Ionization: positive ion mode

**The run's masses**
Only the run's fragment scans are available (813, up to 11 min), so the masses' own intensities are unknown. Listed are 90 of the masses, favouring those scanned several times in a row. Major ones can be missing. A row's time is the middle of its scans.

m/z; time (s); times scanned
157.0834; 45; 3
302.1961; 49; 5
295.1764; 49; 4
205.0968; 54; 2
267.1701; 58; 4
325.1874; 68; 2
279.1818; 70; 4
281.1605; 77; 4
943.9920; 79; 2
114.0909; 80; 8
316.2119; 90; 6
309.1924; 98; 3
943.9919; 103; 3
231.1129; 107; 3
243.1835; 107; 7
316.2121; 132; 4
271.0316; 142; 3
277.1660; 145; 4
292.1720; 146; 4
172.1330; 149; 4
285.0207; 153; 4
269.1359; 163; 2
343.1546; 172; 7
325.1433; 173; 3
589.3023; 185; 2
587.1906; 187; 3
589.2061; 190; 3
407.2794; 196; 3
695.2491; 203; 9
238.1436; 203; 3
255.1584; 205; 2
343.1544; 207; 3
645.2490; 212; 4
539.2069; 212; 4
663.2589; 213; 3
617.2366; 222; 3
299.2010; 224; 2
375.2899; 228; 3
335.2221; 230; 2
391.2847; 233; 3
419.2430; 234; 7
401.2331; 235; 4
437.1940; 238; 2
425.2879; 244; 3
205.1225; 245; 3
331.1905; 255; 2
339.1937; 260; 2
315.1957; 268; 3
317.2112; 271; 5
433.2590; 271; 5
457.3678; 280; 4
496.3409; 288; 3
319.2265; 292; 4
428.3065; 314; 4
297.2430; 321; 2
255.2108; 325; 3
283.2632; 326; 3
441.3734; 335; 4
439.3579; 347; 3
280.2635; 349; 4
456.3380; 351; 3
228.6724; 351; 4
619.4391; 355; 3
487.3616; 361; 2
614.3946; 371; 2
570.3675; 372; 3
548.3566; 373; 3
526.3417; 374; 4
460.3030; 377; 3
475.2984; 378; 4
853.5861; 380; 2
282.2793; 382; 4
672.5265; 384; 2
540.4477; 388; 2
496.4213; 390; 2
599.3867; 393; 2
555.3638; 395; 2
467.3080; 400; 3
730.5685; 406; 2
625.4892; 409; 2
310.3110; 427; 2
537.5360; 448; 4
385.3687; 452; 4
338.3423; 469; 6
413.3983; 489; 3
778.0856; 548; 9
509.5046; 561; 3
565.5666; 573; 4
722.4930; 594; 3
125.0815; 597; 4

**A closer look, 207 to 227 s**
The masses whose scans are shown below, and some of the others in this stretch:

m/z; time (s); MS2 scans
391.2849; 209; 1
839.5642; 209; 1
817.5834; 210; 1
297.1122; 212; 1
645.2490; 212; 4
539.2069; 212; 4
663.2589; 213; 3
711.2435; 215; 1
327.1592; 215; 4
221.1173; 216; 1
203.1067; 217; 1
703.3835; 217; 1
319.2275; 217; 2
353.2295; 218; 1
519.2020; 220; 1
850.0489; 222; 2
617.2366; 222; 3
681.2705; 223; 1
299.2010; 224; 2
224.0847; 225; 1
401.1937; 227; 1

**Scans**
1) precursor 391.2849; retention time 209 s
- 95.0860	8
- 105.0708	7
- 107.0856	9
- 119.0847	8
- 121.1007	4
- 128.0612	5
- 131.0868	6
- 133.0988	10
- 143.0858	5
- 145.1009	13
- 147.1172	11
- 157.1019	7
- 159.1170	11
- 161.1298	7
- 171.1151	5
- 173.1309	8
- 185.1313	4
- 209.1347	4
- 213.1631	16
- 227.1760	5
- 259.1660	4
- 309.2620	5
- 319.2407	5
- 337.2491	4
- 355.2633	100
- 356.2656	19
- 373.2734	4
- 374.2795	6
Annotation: C24H39O4+; most likely C24H40O5 as [M+H-H2O]+. No structure assigned. Estimated probability 0.95. Likely class: Steroids and steroid derivatives.
Annotated peaks: 95.0860 C7H11+; 105.0708 C8H9+; 107.0856 C8H11+; 119.0847 C9H11+; 121.1007 C9H13+; 143.0858 C11H11+; 145.1009 C11H13+; 147.1172 C11H15+; 157.1019 C12H13+; 159.1170 C12H15+; 213.1631 C16H21+; 319.2407 C24H31+; 355.2633 C24H35O2+
Structure candidates, most likely first: 3alpha,12alpha-Dihydroxy-5beta-chol-8-en-24-oic Acid, CC(CCC(=O)O)C1CCC2C3=C(CC(O)C21C)C1(C)CCC(O)CC1CC3 as [M+H]+: 0.16; cholic acid, CC(CCC(=O)O)C1CCC2C3C(O)CC4CC(O)CCC4(C)C3CC(O)C12C as [M+H-H2O]+: 0.10; avicholic acid, CC(CCC(=O)O)C1C(O)CC2C3C(O)CC4CC(O)CCC4(C)C3CCC21C as [M+H-H2O]+: 0.03; none of these: 0.71

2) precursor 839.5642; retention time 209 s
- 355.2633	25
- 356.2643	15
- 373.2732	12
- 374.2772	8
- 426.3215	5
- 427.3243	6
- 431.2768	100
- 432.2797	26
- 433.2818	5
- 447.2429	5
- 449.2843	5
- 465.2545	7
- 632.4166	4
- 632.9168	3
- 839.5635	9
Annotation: Comes out with scan 1, and together they fit one molecule, C24H40O5, as [M+H-H2O]+ there and [2M+Na]+ here. The ion is then C48H80NaO10+.
Annotated peaks: 355.2633 C24H35O2+; 373.2732 C24H37O3+; 431.2768 C24H40NaO5+; 449.2843 C33H37O+; 839.5635 precursor

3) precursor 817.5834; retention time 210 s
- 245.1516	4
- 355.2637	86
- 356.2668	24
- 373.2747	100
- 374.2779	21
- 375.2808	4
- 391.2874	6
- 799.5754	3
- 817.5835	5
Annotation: Elutes with scan 1, and together they fit one molecule, C24H40O5, as [M+H-H2O]+ there and [2M+H]+ here. So this ion is probably C48H81O10+.
Annotated peaks: 355.2637 C24H35O2+; 373.2747 C24H37O3+; 817.5835 precursor

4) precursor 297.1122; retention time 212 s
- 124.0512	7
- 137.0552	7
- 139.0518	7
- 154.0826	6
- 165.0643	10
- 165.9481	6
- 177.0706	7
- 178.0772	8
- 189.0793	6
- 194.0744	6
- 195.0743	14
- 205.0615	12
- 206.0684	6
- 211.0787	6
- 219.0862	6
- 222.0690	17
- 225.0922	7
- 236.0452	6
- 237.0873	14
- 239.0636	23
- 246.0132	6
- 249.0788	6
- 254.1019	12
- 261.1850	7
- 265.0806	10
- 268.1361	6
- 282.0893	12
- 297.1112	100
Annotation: Best ion formula, uncertain: C18H17O4+.

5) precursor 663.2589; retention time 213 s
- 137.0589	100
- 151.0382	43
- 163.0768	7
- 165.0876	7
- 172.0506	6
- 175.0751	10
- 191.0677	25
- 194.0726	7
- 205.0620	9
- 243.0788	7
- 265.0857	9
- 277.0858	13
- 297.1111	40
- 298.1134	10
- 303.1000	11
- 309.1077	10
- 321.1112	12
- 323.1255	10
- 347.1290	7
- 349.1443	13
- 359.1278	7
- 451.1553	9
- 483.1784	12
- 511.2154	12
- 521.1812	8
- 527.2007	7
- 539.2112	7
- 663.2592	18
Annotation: Best ion formula, uncertain: C40H39O9+. This ion alone may not settle the call. Estimated probability 0.60.
Annotated peaks: 137.0589 C8H9O2+; 151.0382 C8H7O3+; 175.0751 C11H11O2+; 265.0857 C17H13O3+; 277.0858 C18H13O3+; 297.1111 C18H17O4+; 321.1112 C20H17O4+; 347.1290 C22H19O4+; 349.1443 C22H21O4+; 359.1278 C23H19O4+; 451.1553 C29H23O5+; 483.1784 C30H27O6+; 521.1812 C29H29O9+; 527.2007 C39H27O2+; 663.2592 precursor

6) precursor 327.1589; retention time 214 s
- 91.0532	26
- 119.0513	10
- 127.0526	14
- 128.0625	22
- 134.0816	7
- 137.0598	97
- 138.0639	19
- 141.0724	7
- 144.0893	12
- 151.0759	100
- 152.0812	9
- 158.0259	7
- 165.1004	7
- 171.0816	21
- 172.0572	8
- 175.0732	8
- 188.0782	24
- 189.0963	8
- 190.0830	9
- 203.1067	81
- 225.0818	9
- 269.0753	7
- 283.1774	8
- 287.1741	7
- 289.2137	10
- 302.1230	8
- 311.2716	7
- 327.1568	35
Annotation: C20H23O4+; most likely C20H22O4 as [M+H]+. No structure assigned. Estimated probability 0.81.
Annotated peaks: 91.0532 C7H7+; 128.0625 C10H8+•; 137.0598 C8H9O2+; 151.0759 C9H11O2+; 203.1067 C13H15O2+; 327.1568 precursor
Structure candidates, most likely first: CC=Cc1cc(OC)c2c(c1)C(C)C(c1ccc(O)c(OC)c1)O2 as [M+H]+: 0.14; COc1cc(C2c3cc(O)c(OC)cc3CC(C)C2(C)O)ccc1O as [M+H-H2O]+: 0.10; none of these: 0.76

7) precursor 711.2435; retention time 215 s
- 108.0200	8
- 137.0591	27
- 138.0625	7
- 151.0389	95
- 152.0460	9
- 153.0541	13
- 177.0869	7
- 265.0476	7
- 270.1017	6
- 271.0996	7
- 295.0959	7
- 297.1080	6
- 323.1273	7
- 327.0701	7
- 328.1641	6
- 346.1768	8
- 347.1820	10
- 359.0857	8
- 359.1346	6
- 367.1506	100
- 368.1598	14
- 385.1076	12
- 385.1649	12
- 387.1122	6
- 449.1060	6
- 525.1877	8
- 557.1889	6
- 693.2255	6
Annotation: Best ion formula, uncertain: C40H39O12+. This spectrum alone may not be enough to confirm it. Estimated probability 0.54.
Annotated peaks: 137.0591 C8H9O2+; 151.0389 C8H7O3+; 153.0541 C8H9O3+; 295.0959 C18H15O4+; 323.1273 C20H19O4+; 327.0701 C14H15O9+; 359.1346 C16H23O9+; 385.1076 C24H17O5+; 385.1649 C22H25O6+; 449.1060 C21H21O11+

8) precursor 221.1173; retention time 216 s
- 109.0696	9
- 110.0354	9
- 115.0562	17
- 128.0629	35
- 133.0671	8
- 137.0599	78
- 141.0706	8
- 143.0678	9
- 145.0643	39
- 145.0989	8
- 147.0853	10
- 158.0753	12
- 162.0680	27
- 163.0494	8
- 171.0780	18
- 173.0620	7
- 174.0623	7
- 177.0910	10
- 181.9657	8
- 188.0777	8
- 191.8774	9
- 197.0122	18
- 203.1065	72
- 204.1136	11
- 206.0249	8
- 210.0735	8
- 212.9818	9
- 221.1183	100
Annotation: Ion formula C13H17O3+; adduct and structure open. Estimated probability 1.00.
Annotated peaks: 110.0354 C6H6O2+•; 128.0629 C10H8+•; 137.0599 C8H9O2+; 141.0706 C11H9+; 145.0643 C10H9O+; 162.0680 C10H10O2+•; 177.0910 C11H13O2+; 203.1065 C13H15O2+; 204.1136 C13H16O2+•; 221.1183 precursor
Structure candidates for C13H16O3 [M+H]+, most likely first: 2-methoxy-4-(4-methyl-3,6-dihydro-2H-pyran-2-yl)phenol, COc1cc(C2CC(C)=CCO2)ccc1O: 0.14; 2-methoxy-4-(4-methylideneoxan-2-yl)phenol, C=C1CCOC(c2ccc(O)c(OC)c2)C1: 0.12; COc1cc2c(cc1O)C1(C)CCC(C2)O1 (in silico): 0.03; none of these: 0.71

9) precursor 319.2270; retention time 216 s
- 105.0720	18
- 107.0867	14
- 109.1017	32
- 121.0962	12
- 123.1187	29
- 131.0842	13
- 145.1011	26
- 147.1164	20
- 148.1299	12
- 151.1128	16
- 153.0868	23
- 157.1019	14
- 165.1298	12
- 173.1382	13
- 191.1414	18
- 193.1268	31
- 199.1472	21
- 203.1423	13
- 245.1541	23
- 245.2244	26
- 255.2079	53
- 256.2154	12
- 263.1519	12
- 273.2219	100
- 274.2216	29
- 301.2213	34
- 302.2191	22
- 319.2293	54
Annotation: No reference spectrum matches. Formula: undetermined. Neutral losses: CH2O2 to 273.2219. Small ions: 147.1164 C11H15+, 145.1011 C11H13+, 109.1017 C8H13+.

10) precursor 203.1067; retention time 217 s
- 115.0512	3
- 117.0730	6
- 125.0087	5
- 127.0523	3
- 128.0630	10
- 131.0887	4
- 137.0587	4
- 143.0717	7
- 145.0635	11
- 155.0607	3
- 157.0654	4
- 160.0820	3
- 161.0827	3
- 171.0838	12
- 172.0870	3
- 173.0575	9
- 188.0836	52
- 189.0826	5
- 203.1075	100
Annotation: Ion formula C13H15O2+; adduct and structure open. This scan alone may not settle the call. Estimated probability 0.98.
Annotated peaks: 128.0630 C10H8+•; 137.0587 C8H9O2+; 157.0654 C11H9O+; 188.0836 C12H12O2+•; 203.1075 precursor

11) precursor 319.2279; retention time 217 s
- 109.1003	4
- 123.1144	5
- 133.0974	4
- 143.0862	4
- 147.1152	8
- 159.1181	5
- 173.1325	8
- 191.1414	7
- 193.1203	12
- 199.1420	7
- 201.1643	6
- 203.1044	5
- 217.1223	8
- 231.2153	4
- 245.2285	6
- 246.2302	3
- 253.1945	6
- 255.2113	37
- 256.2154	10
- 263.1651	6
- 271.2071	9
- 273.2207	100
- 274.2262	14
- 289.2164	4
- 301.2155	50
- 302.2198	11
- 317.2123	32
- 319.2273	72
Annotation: C20H31O3+; most likely C20H30O3 as [M+H]+. No structure assigned. Estimated probability 0.80.
Annotated peaks: 173.1325 C13H17+; 201.1643 C15H21+; 217.1223 C14H17O2+; 253.1945 C19H25+; 255.2113 C19H27+; 263.1651 C16H23O3+; 273.2207 C19H29O+; 289.2164 C19H29O2+; 301.2155 C20H29O2+; 319.2273 precursor
Structure candidates for C20H30O3 [M+H]+, most likely first: Steviol, C=C1CC23CCC4C(C)(C(=O)O)CCCC4(C)C2CCC1(O)C3: 0.09; 12-Hydroxyabietic acid, CC(C)C1=CC2=CCC3C(C)(C(=O)O)CCCC3(C)C2CC1O: 0.04; C=CC1(C)C=C2CCC3C(C)(C(=O)O)CCCC3(C)C2CC1O: 0.04; none of these: 0.83

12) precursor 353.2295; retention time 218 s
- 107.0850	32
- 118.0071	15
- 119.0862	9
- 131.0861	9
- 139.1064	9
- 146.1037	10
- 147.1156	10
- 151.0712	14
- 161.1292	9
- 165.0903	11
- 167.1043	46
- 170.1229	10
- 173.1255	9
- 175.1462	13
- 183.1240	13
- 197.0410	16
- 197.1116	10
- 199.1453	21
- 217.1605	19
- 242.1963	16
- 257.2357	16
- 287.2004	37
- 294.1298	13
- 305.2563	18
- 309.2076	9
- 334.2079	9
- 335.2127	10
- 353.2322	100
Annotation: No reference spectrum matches. Formula: undetermined. Small ions: 131.0861 C10H11+, 107.0850 C8H11+.

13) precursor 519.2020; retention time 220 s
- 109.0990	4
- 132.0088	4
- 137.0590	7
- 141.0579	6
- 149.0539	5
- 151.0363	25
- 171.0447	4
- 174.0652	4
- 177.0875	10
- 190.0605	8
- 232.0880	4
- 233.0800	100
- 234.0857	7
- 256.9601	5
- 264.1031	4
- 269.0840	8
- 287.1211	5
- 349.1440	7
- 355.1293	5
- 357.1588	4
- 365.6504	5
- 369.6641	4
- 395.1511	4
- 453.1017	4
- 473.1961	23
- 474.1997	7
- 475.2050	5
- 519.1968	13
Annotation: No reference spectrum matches. Formula: undetermined. Neutral losses: CH2O2 to 473.1961.

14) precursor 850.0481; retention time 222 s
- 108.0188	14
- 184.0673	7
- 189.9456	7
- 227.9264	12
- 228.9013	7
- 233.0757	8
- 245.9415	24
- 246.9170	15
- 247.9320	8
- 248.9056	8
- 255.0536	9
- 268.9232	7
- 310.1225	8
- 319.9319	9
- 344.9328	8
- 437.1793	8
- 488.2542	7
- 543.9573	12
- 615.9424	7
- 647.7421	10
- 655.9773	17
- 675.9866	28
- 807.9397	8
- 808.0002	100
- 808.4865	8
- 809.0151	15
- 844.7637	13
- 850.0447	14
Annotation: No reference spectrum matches. Formula: undetermined. Neutral losses: C3H6 to 808.0002. Small ions: 108.0188 C4H2N3O+.

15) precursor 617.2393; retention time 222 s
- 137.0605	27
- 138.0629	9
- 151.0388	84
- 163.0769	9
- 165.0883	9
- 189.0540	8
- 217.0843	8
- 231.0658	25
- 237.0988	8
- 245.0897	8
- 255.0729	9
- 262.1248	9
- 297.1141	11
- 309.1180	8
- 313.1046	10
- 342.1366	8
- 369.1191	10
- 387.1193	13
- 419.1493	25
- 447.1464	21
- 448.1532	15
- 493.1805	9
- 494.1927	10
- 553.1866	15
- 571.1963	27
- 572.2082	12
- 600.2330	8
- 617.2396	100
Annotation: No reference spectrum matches. Formula: undetermined. Neutral losses: C2H6O to 571.1963.

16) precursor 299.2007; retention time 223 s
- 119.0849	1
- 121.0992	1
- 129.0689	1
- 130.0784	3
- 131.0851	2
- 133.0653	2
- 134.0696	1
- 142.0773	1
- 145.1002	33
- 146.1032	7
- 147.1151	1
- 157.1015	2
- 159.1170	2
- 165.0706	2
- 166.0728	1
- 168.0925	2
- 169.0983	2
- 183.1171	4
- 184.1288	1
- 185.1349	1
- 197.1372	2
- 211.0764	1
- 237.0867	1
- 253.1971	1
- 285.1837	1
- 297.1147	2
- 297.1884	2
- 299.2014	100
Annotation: Ion formula C20H27O2+; adduct and structure open. This scan alone may not settle the call. Estimated probability 0.92.
Annotated peaks: 119.0849 C9H11+; 130.0784 C10H10+•; 131.0851 C10H11+; 133.0653 C9H9O+; 145.1002 C11H13+; 157.1015 C12H13+; 159.1170 C12H15+; 183.1171 C14H15+; 299.2014 precursor

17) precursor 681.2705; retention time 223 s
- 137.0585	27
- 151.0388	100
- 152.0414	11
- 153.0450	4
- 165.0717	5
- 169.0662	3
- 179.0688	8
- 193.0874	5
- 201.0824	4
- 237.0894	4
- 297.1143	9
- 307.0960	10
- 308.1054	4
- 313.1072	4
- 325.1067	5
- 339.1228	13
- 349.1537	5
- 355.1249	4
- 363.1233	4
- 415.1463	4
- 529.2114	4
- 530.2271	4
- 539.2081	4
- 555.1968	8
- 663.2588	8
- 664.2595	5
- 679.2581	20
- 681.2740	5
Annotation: [M+H]+ of C40H40O10; best candidate, uncertain: Ramonanin B, (rel)-, C=C1C(c2ccc(O)c(OC)c2)OC(c2ccc(O)c(OC)c2)C12CCC1=C(C2)C(c2ccc(O)c(OC)c2)OC1c1ccc(O)c(OC)c1. This scan alone may not settle the call. Estimated probability 0.63.
Annotated peaks: 151.0388 C8H7O3+; 307.0960 C19H15O4+; 313.1072 C18H17O5+; 325.1067 C19H17O5+; 339.1228 C20H19O5+; 539.2081 C33H31O7+; 663.2588 C40H39O9+; 681.2740 precursor
Structure candidates for C40H40O10 [M+H]+, most likely first: Ramonanin B, (rel)-, C=C1C(c2ccc(O)c(OC)c2)OC(c2ccc(O)c(OC)c2)C12CCC1=C(C2)C(c2ccc(O)c(OC)c2)OC1c1ccc(O)c(OC)c1: 0.63; none of these: 0.37

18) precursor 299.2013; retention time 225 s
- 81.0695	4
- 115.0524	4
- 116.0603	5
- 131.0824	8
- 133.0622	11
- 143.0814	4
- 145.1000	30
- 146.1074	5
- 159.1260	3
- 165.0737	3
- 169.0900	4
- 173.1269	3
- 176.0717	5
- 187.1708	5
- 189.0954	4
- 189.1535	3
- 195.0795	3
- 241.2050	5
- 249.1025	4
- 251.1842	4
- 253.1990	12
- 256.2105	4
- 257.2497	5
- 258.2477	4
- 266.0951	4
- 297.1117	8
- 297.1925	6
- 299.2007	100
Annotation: Ion formula C20H27O2+; adduct and structure open. This scan alone may not settle the call.

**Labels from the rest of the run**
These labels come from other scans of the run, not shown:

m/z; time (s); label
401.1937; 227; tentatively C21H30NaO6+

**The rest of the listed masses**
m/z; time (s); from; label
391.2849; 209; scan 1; probably C24H40O5 [M+H-H2O]+
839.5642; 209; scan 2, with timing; probably [2M+Na]+ of the molecule that gives 391.2849 (C24H40O5)
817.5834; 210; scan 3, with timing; probably [2M+H]+ of the molecule that gives 391.2849 (C24H40O5)
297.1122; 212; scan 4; tentatively C18H17O4+
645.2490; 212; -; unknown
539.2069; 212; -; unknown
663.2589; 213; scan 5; tentatively C40H39O9+
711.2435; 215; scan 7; tentatively C40H39O12+
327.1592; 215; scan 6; probably C20H22O4 [M+H]+
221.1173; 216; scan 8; C13H17O3+
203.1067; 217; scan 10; probably C13H15O2+
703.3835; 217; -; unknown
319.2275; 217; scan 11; probably C20H30O3 [M+H]+
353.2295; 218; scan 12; unknown
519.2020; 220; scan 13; unknown
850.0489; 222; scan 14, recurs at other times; unknown (perhaps background, or a peak's tail)
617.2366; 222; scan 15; unknown
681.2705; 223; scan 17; tentatively Ramonanin B, (rel)-, C40H40O10 [M+H]+
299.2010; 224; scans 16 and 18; probably C20H27O2+
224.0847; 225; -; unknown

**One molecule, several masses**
- At 209 s, 3 masses probably come from one molecule, C24H40O5: 391.2849 [M+H-H2O]+, 817.5834 [2M+H]+ and 839.5642 [2M+Na]+.